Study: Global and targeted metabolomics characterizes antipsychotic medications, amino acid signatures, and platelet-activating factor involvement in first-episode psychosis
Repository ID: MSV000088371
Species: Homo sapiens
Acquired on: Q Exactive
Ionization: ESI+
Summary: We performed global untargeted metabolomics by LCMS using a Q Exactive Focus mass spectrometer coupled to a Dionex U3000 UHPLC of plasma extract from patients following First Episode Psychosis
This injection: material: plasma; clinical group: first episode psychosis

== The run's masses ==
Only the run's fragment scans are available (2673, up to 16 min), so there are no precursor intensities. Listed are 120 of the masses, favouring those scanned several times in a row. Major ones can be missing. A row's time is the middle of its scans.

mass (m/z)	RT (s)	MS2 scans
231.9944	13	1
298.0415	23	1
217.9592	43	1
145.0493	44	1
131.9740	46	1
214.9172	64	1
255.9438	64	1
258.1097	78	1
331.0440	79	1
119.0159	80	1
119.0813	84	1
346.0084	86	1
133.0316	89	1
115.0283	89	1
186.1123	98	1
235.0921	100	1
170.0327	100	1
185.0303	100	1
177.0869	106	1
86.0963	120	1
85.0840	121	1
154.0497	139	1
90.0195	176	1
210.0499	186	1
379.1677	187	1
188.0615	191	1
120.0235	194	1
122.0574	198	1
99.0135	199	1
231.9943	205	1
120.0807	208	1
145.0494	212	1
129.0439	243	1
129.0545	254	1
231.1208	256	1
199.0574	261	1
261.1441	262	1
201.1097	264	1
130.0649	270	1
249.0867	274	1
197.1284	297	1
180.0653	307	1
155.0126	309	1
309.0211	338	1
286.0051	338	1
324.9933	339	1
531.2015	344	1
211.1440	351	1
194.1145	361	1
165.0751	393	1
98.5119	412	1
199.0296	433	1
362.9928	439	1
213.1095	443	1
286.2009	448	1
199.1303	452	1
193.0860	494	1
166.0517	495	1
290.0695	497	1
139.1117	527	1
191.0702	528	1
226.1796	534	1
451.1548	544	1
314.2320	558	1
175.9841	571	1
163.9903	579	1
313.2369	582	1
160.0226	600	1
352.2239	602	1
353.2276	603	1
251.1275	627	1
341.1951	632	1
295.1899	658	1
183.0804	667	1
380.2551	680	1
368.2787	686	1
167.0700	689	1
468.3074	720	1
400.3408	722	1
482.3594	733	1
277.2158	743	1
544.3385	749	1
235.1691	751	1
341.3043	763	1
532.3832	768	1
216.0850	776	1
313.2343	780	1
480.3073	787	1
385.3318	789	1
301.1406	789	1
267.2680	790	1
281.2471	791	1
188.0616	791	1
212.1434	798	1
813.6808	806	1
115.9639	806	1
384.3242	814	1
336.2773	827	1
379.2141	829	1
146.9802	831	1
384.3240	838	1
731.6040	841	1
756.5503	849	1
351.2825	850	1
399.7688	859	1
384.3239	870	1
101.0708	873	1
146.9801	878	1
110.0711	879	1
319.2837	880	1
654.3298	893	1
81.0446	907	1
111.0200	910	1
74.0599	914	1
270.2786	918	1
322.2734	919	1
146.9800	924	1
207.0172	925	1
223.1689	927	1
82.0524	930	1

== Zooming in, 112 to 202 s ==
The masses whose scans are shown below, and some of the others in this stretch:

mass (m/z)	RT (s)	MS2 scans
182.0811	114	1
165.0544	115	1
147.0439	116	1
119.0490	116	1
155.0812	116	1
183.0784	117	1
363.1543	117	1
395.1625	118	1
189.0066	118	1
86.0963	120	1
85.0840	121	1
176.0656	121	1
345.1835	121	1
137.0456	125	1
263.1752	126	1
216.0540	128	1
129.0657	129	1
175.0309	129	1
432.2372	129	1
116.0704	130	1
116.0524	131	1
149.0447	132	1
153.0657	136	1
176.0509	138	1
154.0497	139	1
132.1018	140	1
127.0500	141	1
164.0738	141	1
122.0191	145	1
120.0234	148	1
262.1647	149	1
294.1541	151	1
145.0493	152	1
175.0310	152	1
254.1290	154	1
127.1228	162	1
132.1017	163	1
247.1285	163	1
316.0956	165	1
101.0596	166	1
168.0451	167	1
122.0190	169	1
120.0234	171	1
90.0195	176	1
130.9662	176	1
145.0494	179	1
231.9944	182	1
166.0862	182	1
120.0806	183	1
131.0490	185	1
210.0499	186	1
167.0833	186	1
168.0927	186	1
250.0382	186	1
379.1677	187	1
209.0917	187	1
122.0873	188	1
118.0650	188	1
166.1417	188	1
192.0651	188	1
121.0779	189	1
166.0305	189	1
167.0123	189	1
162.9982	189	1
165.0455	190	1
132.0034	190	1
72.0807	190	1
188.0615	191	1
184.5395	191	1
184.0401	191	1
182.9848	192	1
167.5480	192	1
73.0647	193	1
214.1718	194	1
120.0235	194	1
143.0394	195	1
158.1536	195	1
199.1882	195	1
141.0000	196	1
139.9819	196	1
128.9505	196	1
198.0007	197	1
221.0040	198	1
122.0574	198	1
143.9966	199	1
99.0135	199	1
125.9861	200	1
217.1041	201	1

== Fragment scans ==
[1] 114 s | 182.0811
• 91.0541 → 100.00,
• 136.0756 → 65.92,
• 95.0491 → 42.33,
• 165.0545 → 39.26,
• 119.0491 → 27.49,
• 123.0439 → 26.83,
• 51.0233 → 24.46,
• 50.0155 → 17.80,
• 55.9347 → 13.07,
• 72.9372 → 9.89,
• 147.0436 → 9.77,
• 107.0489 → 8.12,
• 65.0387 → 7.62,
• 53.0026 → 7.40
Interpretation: Losses: H3N (ammonia) to 165.0545, CH2O2 (formic acid (or H2O + CO)) to 136.0756. Diagnostic: 136.0756 tyrosine immonium, 91.0541 benzyl/tropylium. [M+H]+ of C9H11NO3. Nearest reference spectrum Tyrosine, NC(Cc1ccc(O)cc1)C(=O)O; the fit is partial, so an isomer is as likely. Compound class: Organic acids and derivatives > Carboxylic acids and derivatives.

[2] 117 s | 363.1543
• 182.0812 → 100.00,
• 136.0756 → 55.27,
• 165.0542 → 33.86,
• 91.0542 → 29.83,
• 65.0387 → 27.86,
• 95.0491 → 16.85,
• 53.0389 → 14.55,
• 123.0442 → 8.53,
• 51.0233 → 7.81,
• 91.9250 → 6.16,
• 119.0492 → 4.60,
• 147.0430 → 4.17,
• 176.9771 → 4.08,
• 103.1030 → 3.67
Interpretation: Appears at about the same time as scan 1, and the two masses fit one molecule, C9H11NO3, as [M+H]+ there and [2M+H]+ here. So this ion is probably C18H23N2O6+.

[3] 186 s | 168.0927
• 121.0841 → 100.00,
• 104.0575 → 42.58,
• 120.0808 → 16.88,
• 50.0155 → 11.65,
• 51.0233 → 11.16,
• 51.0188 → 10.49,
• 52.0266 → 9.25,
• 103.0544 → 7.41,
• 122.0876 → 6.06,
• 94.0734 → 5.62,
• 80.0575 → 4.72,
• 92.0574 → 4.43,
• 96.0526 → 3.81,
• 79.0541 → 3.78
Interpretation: Best ion formula, uncertain: C9H12NO2+. The selected precursor is its M+2 isotope peak.

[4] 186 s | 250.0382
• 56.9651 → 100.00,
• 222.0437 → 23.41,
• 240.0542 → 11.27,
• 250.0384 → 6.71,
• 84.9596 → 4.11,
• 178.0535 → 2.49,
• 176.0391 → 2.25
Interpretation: Probably not a sample metabolite as such: calcium adduct ion, CaC10H12NO4+. (p = 0.87)

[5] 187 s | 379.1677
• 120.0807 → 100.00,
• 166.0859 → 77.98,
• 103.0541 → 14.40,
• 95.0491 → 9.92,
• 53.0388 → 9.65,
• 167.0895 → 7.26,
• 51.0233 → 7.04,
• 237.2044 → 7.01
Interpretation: Formula candidates: C19H27N2O4S+ 0.80. Top candidate: [M+H]+ of C19H26N2O4S. If C19H27N2O4S+: assigned product ions: 166.0859 C9H12NO2+, 120.0807 C8H10N+. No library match.

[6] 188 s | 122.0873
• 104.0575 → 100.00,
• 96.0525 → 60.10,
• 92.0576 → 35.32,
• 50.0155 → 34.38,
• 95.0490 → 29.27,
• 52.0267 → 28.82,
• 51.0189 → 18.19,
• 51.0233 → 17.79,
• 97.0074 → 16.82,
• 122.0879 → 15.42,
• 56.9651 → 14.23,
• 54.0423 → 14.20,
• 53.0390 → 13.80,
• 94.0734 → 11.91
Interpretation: Best ion formula, uncertain: C8H10N+. The selected precursor is its M+2 isotope peak.

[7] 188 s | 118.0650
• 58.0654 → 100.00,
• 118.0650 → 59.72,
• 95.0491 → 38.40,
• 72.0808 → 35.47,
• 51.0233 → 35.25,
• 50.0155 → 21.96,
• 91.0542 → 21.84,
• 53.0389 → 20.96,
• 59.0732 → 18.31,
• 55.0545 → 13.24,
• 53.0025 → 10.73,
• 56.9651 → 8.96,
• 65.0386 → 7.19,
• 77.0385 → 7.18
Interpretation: Precursor loses HCN to 91.0542. Ion formula C8H8N+; adduct and structure open. Possibly formed in the source.

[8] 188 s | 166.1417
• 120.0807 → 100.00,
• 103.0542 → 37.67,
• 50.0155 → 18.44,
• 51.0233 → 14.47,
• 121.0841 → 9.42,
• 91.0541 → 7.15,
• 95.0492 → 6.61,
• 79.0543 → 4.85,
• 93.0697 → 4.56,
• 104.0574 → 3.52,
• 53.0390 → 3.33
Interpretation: No formula scored well. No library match.

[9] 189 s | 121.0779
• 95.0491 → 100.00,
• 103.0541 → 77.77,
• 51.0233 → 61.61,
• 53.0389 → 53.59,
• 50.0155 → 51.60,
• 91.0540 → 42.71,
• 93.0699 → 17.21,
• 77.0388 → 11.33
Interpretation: Fragments with one fitting formula: 93.0699 C7H9+, 77.0388 C6H5+, 53.0389 C4H5+, 51.0233 C4H3+. No formula scored well. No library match.

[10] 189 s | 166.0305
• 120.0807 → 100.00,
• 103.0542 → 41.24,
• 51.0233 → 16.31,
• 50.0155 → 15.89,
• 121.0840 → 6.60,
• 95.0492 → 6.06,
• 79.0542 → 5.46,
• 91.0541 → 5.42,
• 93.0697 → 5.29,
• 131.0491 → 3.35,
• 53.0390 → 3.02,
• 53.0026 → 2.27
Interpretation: Fragments with one fitting formula: 103.0542 C8H7+, 91.0541 C7H7+, 79.0542 C6H7+, 51.0233 C4H3+. No formula scored well. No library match.

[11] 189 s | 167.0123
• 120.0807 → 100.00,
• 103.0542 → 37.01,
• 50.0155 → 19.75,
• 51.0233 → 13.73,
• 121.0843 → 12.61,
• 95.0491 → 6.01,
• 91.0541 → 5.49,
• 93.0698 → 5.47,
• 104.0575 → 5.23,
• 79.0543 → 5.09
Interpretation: Likely inorganic or metal-containing ion. A better scan would help confirm this. (p = 0.68)

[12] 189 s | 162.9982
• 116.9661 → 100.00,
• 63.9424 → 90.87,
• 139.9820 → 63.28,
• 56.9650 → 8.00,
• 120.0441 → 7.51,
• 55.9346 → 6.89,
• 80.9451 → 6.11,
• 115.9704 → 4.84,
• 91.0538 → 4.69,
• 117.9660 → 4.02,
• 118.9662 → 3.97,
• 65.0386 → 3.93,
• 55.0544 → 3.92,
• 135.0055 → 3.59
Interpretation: Likely inorganic or metal-containing ion. (p = 0.80)

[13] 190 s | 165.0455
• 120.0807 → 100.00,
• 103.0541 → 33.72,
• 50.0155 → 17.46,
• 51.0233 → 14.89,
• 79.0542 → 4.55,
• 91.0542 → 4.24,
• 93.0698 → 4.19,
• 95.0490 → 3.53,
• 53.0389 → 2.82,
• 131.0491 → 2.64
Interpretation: Fragments with one fitting formula: 103.0541 C8H7+, 51.0233 C4H3+. No formula scored well. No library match.

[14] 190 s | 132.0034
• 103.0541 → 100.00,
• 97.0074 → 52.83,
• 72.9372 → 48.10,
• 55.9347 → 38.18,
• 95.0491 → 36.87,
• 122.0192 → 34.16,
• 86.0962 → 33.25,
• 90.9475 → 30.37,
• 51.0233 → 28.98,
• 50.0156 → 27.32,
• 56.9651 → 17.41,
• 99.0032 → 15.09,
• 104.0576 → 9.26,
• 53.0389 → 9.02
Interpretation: No formula scored well. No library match.

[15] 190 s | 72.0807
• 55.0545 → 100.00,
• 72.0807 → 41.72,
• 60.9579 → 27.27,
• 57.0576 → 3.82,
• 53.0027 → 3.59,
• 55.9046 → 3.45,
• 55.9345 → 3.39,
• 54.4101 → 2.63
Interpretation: Precursor loses NH3 to 55.0545. Ion formula C4H10N+; adduct and structure open. (p = 1.00)

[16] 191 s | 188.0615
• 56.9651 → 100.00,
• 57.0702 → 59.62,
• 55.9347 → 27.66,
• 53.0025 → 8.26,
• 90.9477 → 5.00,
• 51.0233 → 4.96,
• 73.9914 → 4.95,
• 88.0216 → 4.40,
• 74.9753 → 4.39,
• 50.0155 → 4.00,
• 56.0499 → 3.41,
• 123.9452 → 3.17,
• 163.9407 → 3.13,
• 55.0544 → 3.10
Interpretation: Likely inorganic or metal-containing ion. A better scan would help confirm this. (p = 0.78)

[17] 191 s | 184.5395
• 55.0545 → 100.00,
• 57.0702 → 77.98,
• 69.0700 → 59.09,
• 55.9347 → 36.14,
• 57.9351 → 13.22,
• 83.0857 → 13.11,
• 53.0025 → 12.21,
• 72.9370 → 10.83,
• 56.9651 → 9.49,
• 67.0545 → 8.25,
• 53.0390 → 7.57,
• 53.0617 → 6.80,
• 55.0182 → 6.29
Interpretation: No formula scored well. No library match.

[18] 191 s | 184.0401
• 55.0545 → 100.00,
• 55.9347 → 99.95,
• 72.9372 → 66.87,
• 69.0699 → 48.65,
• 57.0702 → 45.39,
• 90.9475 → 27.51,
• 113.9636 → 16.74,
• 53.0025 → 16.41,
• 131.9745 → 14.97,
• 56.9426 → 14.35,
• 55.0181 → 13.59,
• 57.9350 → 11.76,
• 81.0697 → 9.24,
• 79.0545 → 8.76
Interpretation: Ion formula C6H11NNaO2S+; adduct and structure open. This ion alone may not settle the call.

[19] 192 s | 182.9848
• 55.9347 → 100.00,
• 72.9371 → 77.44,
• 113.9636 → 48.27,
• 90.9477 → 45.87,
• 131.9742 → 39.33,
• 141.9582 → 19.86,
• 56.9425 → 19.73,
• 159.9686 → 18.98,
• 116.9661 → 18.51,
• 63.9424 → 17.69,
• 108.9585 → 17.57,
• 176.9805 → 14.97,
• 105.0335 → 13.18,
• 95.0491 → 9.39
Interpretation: Likely inorganic or metal-containing ion. (p = 0.80)

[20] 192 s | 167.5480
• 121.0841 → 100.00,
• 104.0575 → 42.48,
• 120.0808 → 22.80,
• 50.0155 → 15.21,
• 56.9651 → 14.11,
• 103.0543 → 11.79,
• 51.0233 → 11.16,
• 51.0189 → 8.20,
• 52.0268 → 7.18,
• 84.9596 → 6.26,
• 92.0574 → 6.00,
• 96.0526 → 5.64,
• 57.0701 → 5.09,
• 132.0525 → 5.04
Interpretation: Likely inorganic or metal-containing ion. A better scan would help confirm this. (p = 0.78)

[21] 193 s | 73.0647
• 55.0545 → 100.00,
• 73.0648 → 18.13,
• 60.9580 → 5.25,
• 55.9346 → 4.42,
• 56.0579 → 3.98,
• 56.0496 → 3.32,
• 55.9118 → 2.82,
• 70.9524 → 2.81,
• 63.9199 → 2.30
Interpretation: Precursor loses H2O to 55.0545. Likely formula C4H8O ([M+H]+, ion C4H9O+). (p = 0.93).
Chance of each structure for C4H8O [M+H]+:
Tetrahydrofuran, C1CCOC1, p=34%
Butanone, CCC(C)=O, p=8%
2-methylpropanal, CC(C)C=O, p=6%
Cyclobutanol, OC1CCC1, p=3%
something else, p=49%

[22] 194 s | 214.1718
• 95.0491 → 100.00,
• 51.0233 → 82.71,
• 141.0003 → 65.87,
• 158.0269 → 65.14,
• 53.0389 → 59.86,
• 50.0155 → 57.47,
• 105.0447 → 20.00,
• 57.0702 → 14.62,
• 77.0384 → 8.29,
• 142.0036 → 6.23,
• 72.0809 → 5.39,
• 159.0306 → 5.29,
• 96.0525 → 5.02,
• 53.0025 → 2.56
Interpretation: No formula scored well. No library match.

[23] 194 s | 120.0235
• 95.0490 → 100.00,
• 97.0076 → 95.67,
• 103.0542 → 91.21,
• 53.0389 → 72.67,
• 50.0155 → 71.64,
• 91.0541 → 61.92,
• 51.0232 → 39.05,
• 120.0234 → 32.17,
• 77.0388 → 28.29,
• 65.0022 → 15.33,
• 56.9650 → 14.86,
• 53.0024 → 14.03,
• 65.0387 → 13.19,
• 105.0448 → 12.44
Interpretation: No formula scored well. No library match.

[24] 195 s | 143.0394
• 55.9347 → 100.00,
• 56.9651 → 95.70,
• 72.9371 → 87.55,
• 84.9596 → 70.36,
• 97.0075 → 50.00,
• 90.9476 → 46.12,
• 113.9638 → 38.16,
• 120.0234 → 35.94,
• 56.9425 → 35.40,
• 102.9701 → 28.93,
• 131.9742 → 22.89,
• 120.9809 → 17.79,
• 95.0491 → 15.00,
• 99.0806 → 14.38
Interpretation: Fragments with one fitting formula: 95.0491 C6H7O+. No formula scored well. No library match.

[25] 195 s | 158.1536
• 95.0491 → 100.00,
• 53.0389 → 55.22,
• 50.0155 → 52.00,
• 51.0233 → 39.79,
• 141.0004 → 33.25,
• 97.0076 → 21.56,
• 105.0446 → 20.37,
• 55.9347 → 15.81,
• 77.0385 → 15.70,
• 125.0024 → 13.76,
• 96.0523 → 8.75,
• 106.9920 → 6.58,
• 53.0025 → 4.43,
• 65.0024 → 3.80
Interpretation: Best ion formula, uncertain: C9H20NO+. The call may need more than this one scan. Much of the strong signal is not assigned to this ion.

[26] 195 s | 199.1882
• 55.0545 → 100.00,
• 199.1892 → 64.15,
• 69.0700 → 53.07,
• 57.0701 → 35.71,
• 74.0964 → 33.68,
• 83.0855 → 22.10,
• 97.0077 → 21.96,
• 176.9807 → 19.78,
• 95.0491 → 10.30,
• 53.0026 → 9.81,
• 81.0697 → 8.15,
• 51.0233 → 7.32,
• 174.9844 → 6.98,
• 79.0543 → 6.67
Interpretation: Fragments with one fitting formula: 74.0964 C4H12N+. No formula scored well. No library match.

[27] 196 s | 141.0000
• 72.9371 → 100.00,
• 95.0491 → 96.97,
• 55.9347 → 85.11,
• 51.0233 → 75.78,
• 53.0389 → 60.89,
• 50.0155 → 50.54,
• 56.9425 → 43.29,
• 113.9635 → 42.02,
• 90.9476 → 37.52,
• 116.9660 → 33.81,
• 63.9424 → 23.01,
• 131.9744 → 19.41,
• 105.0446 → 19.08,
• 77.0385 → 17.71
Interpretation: Ion formula C6H5O2S+; adduct and structure open. Possibly formed in the source. Much of the strong signal is not assigned to this ion.

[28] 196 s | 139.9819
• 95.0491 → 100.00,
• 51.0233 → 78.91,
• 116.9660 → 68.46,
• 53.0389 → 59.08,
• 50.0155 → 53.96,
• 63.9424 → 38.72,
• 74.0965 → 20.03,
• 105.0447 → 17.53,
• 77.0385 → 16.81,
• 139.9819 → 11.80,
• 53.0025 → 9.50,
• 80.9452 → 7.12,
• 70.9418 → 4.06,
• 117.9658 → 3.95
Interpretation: No formula scored well. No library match.

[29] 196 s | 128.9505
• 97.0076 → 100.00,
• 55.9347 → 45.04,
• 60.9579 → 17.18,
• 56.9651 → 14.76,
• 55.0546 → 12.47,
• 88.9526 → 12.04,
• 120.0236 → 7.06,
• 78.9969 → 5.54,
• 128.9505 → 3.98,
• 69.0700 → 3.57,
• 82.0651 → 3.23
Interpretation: Probably not a sample metabolite as such: iron adduct ion, FeC2H3NO2+. (p = 0.97)

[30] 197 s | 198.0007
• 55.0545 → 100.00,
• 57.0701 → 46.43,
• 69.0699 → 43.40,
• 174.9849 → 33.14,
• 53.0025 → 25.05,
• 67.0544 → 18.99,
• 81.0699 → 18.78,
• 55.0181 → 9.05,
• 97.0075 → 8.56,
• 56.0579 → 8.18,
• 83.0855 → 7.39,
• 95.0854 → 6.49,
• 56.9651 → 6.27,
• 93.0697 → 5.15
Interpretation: No formula scored well. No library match.

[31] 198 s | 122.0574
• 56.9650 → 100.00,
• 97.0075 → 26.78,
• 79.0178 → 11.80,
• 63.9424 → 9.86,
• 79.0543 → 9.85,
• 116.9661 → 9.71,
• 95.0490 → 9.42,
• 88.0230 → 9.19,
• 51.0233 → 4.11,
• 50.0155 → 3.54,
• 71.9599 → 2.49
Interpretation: Ion formula C5H9NNaO+; adduct and structure open. This ion alone may not settle the call. Much of the strong signal is not assigned to this ion.

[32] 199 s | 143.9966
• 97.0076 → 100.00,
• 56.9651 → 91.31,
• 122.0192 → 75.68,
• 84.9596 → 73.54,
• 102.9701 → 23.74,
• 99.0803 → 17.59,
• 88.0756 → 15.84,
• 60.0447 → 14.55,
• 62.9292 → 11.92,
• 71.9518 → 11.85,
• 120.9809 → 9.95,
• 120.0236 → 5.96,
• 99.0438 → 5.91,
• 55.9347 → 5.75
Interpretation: No formula scored well. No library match.

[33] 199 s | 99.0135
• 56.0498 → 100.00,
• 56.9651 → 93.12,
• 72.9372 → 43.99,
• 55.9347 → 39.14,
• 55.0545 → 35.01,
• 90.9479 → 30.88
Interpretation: Likely inorganic or metal-containing ion. (p = 0.80)

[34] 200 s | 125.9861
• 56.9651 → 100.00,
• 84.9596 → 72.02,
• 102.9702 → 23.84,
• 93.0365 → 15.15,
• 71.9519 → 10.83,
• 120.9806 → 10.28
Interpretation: Likely inorganic or metal-containing ion. (p = 0.80)

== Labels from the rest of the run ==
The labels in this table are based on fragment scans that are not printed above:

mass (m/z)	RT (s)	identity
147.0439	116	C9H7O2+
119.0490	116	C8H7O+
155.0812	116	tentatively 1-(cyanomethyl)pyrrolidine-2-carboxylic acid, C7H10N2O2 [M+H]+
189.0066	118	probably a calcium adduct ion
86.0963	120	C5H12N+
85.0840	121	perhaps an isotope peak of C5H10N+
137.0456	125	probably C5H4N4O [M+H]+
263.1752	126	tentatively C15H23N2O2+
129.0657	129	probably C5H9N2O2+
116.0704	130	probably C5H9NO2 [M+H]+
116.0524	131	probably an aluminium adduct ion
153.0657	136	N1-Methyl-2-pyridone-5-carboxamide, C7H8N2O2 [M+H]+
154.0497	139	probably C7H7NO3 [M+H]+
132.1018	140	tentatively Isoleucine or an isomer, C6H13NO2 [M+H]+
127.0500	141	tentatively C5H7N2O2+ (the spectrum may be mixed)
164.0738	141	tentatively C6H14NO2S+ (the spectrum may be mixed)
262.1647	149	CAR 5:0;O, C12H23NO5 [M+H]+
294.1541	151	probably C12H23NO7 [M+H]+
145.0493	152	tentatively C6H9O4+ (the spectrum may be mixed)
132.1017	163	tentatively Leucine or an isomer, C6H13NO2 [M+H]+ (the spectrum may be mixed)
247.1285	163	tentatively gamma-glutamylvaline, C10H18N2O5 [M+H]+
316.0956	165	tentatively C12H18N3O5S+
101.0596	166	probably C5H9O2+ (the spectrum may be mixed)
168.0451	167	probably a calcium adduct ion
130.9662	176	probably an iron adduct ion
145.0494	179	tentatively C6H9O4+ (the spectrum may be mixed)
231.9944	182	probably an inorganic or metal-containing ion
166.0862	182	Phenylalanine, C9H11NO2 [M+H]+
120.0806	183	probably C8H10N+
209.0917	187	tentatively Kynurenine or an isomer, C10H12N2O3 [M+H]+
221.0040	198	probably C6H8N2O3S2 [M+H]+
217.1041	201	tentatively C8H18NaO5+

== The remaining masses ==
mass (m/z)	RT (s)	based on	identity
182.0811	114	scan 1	tentatively Tyrosine or an isomer, C9H11NO3 [M+H]+
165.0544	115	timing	probably [M+H-NH3]+ of the molecule that gives 182.0811 (tentatively Tyrosine or an isomer)
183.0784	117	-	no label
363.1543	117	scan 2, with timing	probably [2M+H]+ of the molecule that gives 182.0811 (tentatively Tyrosine or an isomer)
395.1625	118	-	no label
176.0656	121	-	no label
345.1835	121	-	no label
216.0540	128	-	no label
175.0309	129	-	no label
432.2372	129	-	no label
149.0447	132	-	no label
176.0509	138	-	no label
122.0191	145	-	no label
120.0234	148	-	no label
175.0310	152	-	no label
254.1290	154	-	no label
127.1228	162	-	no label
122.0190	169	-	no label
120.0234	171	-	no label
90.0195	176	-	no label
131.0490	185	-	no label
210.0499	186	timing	probably [M+2Na-H]+ of the molecule that gives 166.0862 (Phenylalanine)
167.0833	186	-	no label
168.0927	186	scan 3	perhaps an isotope peak of C9H12NO2+
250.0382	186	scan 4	probably a calcium adduct ion
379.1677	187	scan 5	no label
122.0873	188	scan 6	perhaps an isotope peak of C8H10N+
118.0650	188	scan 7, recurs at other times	probably C8H8N+ (perhaps background, or a peak's tail)
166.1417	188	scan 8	no label
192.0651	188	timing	probably [M+H-NH3]+ of the molecule that gives 209.0917 (tentatively Kynurenine or an isomer)
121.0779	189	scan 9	no label
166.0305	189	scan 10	no label
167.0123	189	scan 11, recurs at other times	probably an inorganic or metal-containing ion (perhaps background, or a peak's tail)
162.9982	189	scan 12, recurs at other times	probably an inorganic or metal-containing ion (perhaps background, or a peak's tail)
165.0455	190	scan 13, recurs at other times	no label (perhaps background, or a peak's tail)
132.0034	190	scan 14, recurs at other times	no label (perhaps background, or a peak's tail)
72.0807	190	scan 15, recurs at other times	C4H10N+ (perhaps background, or a peak's tail)
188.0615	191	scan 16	probably an inorganic or metal-containing ion
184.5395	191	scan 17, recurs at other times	no label (perhaps background, or a peak's tail)
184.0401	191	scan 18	probably C6H11NNaO2S+
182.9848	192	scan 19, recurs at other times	probably an inorganic or metal-containing ion (perhaps background, or a peak's tail)
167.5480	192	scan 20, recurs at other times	probably an inorganic or metal-containing ion (perhaps background, or a peak's tail)
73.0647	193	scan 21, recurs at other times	probably C4H8O [M+H]+ (perhaps background, or a peak's tail)
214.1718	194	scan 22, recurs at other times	no label (perhaps background, or a peak's tail)
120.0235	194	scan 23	no label
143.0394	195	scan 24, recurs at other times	no label (perhaps background, or a peak's tail)
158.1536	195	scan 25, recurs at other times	tentatively C9H20NO+ (the spectrum may be mixed) (perhaps background, or a peak's tail)
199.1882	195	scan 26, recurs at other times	no label (perhaps background, or a peak's tail)
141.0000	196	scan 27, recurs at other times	probably C6H5O2S+ (the spectrum may be mixed) (perhaps background, or a peak's tail)
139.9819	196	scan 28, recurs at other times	no label (perhaps background, or a peak's tail)
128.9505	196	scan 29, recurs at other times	probably an iron adduct ion (perhaps background, or a peak's tail)
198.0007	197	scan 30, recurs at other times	no label (perhaps background, or a peak's tail)
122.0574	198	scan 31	probably C5H9NNaO+ (the spectrum may be mixed)
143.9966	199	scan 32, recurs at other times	no label (perhaps background, or a peak's tail)
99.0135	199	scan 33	probably an inorganic or metal-containing ion
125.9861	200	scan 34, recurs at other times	probably an inorganic or metal-containing ion (perhaps background, or a peak's tail)

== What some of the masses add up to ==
- At 114 s, 3 masses probably come from one molecule, tentatively Tyrosine or an isomer (C9H11NO3): 182.0811 [M+H]+, 363.1543 [2M+H]+ and 165.0544 [M+H-NH3]+.
- At 182 s, 2 masses probably come from one molecule, Phenylalanine (C9H11NO2): 166.0862 [M+H]+ and 210.0499 [M+2Na-H]+.
- At 187 s, 2 masses probably come from one molecule, tentatively Kynurenine or an isomer (C10H12N2O3): 209.0917 [M+H]+ and 192.0651 [M+H-NH3]+.